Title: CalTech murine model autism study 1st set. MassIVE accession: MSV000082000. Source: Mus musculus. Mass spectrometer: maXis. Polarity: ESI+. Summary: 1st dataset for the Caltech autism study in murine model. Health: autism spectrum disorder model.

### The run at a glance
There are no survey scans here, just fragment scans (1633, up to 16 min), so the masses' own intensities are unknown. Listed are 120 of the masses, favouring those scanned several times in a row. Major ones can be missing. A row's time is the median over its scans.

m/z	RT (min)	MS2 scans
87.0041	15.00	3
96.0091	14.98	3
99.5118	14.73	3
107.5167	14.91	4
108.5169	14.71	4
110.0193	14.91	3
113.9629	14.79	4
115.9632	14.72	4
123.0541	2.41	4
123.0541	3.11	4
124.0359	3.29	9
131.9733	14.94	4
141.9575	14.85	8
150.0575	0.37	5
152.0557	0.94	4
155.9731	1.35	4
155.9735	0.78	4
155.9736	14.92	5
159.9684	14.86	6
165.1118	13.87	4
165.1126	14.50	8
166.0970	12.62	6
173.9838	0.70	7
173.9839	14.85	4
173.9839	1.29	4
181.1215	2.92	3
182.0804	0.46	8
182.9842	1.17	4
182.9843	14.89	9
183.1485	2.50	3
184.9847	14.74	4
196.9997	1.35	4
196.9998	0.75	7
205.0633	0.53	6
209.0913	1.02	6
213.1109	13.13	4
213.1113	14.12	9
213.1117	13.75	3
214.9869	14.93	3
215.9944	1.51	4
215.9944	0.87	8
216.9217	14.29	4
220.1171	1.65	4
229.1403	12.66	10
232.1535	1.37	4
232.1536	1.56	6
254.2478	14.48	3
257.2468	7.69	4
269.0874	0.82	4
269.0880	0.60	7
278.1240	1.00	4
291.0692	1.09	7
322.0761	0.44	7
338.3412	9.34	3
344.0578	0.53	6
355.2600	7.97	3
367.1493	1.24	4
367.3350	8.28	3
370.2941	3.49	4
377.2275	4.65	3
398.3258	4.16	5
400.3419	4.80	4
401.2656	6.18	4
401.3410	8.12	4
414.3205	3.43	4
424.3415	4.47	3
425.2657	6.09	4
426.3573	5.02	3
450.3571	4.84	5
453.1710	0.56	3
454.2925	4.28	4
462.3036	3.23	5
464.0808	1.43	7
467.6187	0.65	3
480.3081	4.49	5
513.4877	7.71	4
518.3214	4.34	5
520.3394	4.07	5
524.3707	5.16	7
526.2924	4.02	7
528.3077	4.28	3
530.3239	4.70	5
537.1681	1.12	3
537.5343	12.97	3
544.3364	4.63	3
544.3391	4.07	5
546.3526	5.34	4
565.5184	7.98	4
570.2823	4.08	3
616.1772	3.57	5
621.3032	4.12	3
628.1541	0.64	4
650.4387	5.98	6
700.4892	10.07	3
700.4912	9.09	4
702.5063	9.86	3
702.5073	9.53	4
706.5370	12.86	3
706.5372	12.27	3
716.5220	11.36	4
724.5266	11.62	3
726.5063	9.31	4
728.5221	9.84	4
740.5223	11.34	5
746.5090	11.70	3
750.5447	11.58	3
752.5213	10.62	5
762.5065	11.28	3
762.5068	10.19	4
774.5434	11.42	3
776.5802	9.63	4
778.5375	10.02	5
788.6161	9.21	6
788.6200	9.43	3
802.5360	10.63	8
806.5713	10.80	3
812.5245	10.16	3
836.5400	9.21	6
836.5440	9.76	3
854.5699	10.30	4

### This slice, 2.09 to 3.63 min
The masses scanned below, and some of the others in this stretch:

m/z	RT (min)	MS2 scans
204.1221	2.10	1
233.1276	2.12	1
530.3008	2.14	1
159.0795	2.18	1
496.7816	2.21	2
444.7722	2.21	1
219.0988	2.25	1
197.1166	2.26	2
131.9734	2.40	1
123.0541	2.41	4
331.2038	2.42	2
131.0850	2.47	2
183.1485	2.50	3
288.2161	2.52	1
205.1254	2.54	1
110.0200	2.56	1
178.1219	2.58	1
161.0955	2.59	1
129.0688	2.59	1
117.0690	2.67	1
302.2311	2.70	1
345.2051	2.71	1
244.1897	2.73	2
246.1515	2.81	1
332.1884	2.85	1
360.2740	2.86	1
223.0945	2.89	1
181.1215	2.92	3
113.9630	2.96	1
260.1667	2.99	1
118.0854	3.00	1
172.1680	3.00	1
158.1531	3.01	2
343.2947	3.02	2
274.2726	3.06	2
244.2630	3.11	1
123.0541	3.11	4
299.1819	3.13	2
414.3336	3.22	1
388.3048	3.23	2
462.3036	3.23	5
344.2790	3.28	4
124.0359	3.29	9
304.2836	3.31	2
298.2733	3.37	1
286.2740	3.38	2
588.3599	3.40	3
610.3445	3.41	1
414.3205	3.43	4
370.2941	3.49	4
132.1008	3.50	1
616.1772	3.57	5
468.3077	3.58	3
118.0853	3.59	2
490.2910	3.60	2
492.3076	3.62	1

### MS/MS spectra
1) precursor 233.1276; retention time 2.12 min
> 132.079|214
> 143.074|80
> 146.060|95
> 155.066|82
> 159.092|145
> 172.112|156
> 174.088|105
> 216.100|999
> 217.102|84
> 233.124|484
C13H17N2O2+; most likely C13H16N2O2 as [M+H]+. No structure assigned. This scan alone may not settle the call. Confidence 0.83.
Structure candidates for C13H16N2O2 [M+H]+, most likely first:
Tryptophan ethyl ester, CCOC(=O)C(N)Cc1c[nH]c2ccccc12 0.22
other 0.78
Assigned peaks:
132.079: C9H10N+
146.060: C9H8NO+ (loss of C4H9NO)
216.100: C13H14NO2+ (loss of NH3)

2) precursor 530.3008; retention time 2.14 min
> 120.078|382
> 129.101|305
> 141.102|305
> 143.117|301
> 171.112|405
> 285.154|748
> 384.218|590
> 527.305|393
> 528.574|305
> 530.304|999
Fragments with one fitting formula: 141.102 C7H13N2O+. Formula: undetermined. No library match.

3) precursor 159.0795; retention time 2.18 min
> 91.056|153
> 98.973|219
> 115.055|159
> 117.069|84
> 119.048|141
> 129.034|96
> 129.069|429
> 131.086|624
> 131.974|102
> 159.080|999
Ion formula C11H11O+; adduct and structure open. This scan alone may not settle the call.

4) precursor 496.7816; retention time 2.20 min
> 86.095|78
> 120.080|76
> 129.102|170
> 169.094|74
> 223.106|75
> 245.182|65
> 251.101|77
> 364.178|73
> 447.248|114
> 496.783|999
Fragments with one fitting formula: 120.080 C8H10N+. Possible markers: 120.080 (phenylalanine immonium). Formula: undetermined. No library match.

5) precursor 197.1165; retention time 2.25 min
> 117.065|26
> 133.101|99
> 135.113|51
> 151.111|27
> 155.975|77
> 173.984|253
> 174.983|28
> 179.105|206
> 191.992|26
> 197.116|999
Ion formula C11H17O3+; adduct and structure open. This scan alone may not settle the call.

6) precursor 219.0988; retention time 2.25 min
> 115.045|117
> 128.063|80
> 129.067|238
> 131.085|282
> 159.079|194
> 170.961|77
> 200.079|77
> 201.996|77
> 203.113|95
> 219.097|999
Ion formula probably C11H16NaO3+. Confidence 0.75.
Assigned peaks:
131.085: C10H11+
159.079: C11H11O+
219.097: precursor

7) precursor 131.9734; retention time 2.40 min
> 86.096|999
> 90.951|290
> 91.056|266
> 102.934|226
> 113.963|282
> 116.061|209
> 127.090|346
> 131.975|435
Reads as iron adduct ion (FeC2H6NO2+). This scan alone may not settle the call. Confidence 0.92.

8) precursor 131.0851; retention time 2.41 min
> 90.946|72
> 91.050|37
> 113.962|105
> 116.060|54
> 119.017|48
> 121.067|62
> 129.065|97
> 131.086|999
Ion formula probably C10H11+.

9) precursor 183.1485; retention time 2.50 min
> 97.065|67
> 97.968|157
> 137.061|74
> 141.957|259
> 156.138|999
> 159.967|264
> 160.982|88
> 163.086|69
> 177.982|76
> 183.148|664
C10H19N2O+; most likely C10H18N2O as [M+H]+. No structure assigned. This scan alone may not settle the call. Confidence 0.86.
Assigned peaks:
97.065: C6H9O+ (loss of C4H10N2)
156.138: C9H18NO+ (loss of HCN)
183.148: precursor

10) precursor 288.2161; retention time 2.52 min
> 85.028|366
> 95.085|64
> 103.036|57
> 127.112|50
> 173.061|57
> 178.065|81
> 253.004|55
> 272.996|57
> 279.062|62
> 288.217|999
Ion formula C15H30NO4+; adduct and structure open.

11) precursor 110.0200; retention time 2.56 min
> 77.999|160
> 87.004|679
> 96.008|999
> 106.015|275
Likely inorganic or metal-containing ion. This scan alone may not settle the call. Confidence 0.90.

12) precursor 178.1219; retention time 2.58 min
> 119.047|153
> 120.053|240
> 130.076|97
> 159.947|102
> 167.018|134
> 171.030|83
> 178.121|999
Ion formula probably C11H16NO+.

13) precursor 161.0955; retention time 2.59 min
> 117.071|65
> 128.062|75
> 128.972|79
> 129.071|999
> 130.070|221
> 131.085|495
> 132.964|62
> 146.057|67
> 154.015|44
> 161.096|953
Ion formula probably C11H13O+. This scan alone may not settle the call.

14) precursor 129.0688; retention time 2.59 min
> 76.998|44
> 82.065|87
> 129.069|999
Ion formula probably C10H9+. This scan alone may not settle the call.

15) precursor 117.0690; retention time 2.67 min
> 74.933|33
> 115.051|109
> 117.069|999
Ion formula probably C9H9+. This scan alone may not settle the call.

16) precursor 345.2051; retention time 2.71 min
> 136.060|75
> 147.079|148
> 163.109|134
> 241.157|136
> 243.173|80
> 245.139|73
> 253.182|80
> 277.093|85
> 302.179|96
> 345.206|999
Ion formula C21H29O4+; adduct and structure open.

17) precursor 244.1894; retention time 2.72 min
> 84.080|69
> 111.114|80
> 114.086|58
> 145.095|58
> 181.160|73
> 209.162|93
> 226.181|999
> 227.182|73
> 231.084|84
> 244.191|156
Ion formula C13H26NO3+; adduct and structure open.

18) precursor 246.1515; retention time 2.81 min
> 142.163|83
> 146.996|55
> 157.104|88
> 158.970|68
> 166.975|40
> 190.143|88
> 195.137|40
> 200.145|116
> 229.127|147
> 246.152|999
Ion formula C12H24NO2S+; adduct and structure open. This scan alone may not settle the call.

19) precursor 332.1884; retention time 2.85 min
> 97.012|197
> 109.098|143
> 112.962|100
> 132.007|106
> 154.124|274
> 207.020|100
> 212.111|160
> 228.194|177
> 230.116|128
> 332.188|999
Formula: undetermined. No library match.

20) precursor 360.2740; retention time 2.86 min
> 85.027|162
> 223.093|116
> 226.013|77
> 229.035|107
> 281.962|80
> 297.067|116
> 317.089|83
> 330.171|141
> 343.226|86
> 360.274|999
Ion formula probably C19H38NO5+.

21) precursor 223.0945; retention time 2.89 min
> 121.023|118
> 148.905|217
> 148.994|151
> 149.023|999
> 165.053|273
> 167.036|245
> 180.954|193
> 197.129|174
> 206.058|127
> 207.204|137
Tentative formulas, best first: C12H15O4+ 0.09. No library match.

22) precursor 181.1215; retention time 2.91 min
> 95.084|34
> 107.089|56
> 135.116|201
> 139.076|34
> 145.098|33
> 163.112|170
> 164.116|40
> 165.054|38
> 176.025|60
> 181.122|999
Tentatively Dihydroactinidiolide, CC1(C)CCCC2(C)OC(=O)C=C12 (C11H16O2, [M+H]+).

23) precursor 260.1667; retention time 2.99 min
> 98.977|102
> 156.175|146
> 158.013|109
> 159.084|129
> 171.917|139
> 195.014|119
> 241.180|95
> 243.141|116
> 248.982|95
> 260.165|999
Ion formula probably C13H26NO2S+. This scan alone may not settle the call.

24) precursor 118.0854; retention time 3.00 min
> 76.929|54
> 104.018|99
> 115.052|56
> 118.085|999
Ion formula probably C5H12NO2+.

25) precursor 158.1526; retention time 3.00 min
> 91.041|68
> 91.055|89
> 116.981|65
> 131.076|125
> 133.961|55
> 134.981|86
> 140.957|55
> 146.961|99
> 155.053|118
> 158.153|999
Ion formula probably C9H20NO+. This scan alone may not settle the call.

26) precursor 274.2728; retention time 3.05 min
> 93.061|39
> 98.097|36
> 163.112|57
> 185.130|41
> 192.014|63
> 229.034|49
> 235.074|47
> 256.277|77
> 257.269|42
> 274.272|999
Ion formula probably C16H36NO2+.

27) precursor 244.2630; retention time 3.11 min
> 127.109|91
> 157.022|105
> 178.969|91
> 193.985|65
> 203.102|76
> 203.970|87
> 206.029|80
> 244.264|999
Ion formula probably C15H34NO+.

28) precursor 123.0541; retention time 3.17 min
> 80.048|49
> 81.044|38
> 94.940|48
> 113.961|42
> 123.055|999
Ion formula probably C6H7N2O+. This scan alone may not settle the call.

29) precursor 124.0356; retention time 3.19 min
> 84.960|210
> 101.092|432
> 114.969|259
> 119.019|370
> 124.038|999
Likely inorganic or metal-containing ion. This scan alone may not settle the call. Confidence 0.64.

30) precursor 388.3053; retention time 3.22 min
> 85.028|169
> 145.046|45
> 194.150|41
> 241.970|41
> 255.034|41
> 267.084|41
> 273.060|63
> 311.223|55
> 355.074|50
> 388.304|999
Ion formula probably C21H42NO5+.

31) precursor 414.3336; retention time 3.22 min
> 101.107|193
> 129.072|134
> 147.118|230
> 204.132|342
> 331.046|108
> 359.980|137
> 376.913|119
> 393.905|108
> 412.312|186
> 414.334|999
Fragments with one fitting formula: 101.107 C5H13N2+. Formula: undetermined. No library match.

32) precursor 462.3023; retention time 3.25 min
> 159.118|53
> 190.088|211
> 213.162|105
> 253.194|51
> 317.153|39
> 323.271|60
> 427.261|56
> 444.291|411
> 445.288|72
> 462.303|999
Ion formula probably C27H44NO3S+. Confidence 0.50.
Assigned peaks:
190.088: C8H16NO2S+
213.162: C16H21+
253.194: C19H25+
317.153: C19H25O2S+
323.271: C24H35+
444.291: C27H42NO2S+ (loss of H2O)
462.303: precursor

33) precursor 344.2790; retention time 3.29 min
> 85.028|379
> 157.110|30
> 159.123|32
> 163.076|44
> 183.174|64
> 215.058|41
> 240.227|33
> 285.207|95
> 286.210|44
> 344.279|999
Ion formula C19H38NO4+; adduct and structure open. Confidence 0.95. Class: Fatty Acyls. This scan alone may not settle the call.
Assigned peaks:
85.028: C4H5O2+
183.174: C12H23O+
344.279: precursor

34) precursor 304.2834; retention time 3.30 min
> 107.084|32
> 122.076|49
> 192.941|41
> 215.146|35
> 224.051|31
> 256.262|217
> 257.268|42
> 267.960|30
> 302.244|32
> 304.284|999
Ion formula C17H38NO3+; adduct and structure open.

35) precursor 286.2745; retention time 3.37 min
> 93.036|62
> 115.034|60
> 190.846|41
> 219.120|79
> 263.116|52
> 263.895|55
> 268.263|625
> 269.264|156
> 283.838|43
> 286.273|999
Ion formula probably C17H36NO2+. Confidence 0.79.
Assigned peaks:
268.263: C17H34NO+ (loss of H2O)
286.273: precursor

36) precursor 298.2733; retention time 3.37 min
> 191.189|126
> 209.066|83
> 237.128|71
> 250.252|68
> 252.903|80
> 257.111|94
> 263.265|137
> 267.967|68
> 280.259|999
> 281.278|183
Ion formula C18H36NO2+; adduct and structure open.

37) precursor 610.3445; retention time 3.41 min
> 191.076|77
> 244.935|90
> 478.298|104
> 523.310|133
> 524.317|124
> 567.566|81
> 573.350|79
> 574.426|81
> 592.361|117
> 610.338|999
Ion formula probably C27H49N5NaO9+. Another ion of the same compound would help confirm this.

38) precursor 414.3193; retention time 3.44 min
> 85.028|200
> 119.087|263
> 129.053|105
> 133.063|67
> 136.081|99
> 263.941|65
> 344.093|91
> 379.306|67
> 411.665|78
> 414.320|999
Ion formula probably C23H44NO5+. The call may need more than this one scan.

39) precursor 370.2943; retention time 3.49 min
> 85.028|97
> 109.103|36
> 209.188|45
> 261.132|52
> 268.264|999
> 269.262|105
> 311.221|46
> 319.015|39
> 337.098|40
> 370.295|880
Ion formula C21H40NO4+; adduct and structure open. This scan alone may not settle the call. Confidence 0.95.
Assigned peaks:
85.028: C4H5O2+
209.188: C14H25O+
268.264: C17H34NO+
311.221: C18H31O4+ (loss of C3H9N)
370.295: precursor

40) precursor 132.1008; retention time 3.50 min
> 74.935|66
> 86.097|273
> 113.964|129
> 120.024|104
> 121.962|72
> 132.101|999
Ion formula C6H14NO2+; adduct and structure open. This scan alone may not settle the call.

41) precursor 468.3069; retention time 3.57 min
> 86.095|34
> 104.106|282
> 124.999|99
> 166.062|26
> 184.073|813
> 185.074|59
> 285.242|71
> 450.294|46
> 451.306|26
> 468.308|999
Level 3: LPC 14:0 | C22H46NO7P | [M+H]+. The spectrum gives chain length, not branching or attachment site.
Assigned peaks:
104.106: C5H14NO+
124.999: C2H6O4P+
184.073: C5H15NO4P+
285.242: C17H33O3+
450.294: C22H45NO6P+ (loss of H2O)
468.308: precursor

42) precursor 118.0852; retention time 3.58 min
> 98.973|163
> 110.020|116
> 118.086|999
Ion formula probably C5H12NO2+. This scan alone may not settle the call.

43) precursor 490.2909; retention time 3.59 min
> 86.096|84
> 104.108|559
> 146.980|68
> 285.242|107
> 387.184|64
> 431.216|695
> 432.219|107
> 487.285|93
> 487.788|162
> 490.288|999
Comes out with scan 41, and together they fit one molecule, C22H46NO7P, as [M+H]+ there and [M+Na]+ here. Tentatively the lipid LPC 14:0 (C22H46NO7P, [M+Na]+).

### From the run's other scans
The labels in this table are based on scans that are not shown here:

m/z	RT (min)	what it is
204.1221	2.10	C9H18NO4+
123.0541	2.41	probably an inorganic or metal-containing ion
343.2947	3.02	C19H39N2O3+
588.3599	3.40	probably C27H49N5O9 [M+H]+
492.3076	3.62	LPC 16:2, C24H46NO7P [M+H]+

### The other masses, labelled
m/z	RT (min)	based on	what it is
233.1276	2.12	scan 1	probably C13H16N2O2 [M+H]+
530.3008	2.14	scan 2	not assigned
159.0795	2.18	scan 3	probably C11H11O+
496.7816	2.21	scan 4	not assigned
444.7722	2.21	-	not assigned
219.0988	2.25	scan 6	tentatively C11H16NaO3+
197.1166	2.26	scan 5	probably C11H17O3+
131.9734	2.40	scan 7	probably an iron adduct ion
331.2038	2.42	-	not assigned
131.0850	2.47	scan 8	tentatively C10H11+
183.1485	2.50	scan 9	probably C10H18N2O [M+H]+
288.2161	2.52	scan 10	probably C15H30NO4+
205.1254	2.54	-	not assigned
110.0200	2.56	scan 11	probably an inorganic or metal-containing ion
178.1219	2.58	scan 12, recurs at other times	tentatively C11H16NO+ (perhaps background, or a peak's tail)
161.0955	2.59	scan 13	tentatively C11H13O+
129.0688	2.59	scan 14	tentatively C10H9+
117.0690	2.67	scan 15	tentatively C9H9+
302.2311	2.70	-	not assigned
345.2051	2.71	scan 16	probably C21H29O4+
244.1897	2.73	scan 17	probably C13H26NO3+
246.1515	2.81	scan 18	probably C12H24NO2S+
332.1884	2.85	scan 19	not assigned
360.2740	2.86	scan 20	tentatively C19H38NO5+
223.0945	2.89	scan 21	not assigned
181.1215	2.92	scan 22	tentatively Dihydroactinidiolide, C11H16O2 [M+H]+
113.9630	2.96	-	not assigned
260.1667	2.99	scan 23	tentatively C13H26NO2S+
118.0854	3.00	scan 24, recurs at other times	tentatively C5H12NO2+ (perhaps background, or a peak's tail)
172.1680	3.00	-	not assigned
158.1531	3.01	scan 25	tentatively C9H20NO+
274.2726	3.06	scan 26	tentatively C16H36NO2+
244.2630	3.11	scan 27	tentatively C15H34NO+
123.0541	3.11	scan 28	tentatively C6H7N2O+
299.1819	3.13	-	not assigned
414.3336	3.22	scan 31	not assigned
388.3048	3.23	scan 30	tentatively C21H42NO5+
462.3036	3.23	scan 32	tentatively C27H44NO3S+
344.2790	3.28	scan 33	probably C19H38NO4+
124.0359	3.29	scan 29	probably an inorganic or metal-containing ion
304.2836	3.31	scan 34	probably C17H38NO3+
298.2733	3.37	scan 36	probably C18H36NO2+
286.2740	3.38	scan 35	tentatively C17H36NO2+
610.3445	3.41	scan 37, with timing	probably [M+Na]+ of the molecule that gives 588.3599 (C27H49N5O9)
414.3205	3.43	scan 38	tentatively C23H44NO5+
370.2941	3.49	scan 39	probably C21H40NO4+
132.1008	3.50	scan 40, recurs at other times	probably C6H14NO2+ (perhaps background, or a peak's tail)
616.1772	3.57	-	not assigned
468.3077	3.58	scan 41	LPC 14:0, C22H46NO7P [M+H]+
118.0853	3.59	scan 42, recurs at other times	tentatively C5H12NO2+ (perhaps background, or a peak's tail)
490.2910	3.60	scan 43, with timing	probably [M+Na]+ of the molecule that gives 468.3077 (LPC 14:0)

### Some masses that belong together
- At 3.40 min, 2 masses probably come from one molecule, C27H49N5O9: 588.3599 [M+H]+ and 610.3445 [M+Na]+.
- At 3.58 min, 2 masses probably come from one molecule, LPC 14:0 (C22H46NO7P): 468.3077 [M+H]+ and 490.2910 [M+Na]+.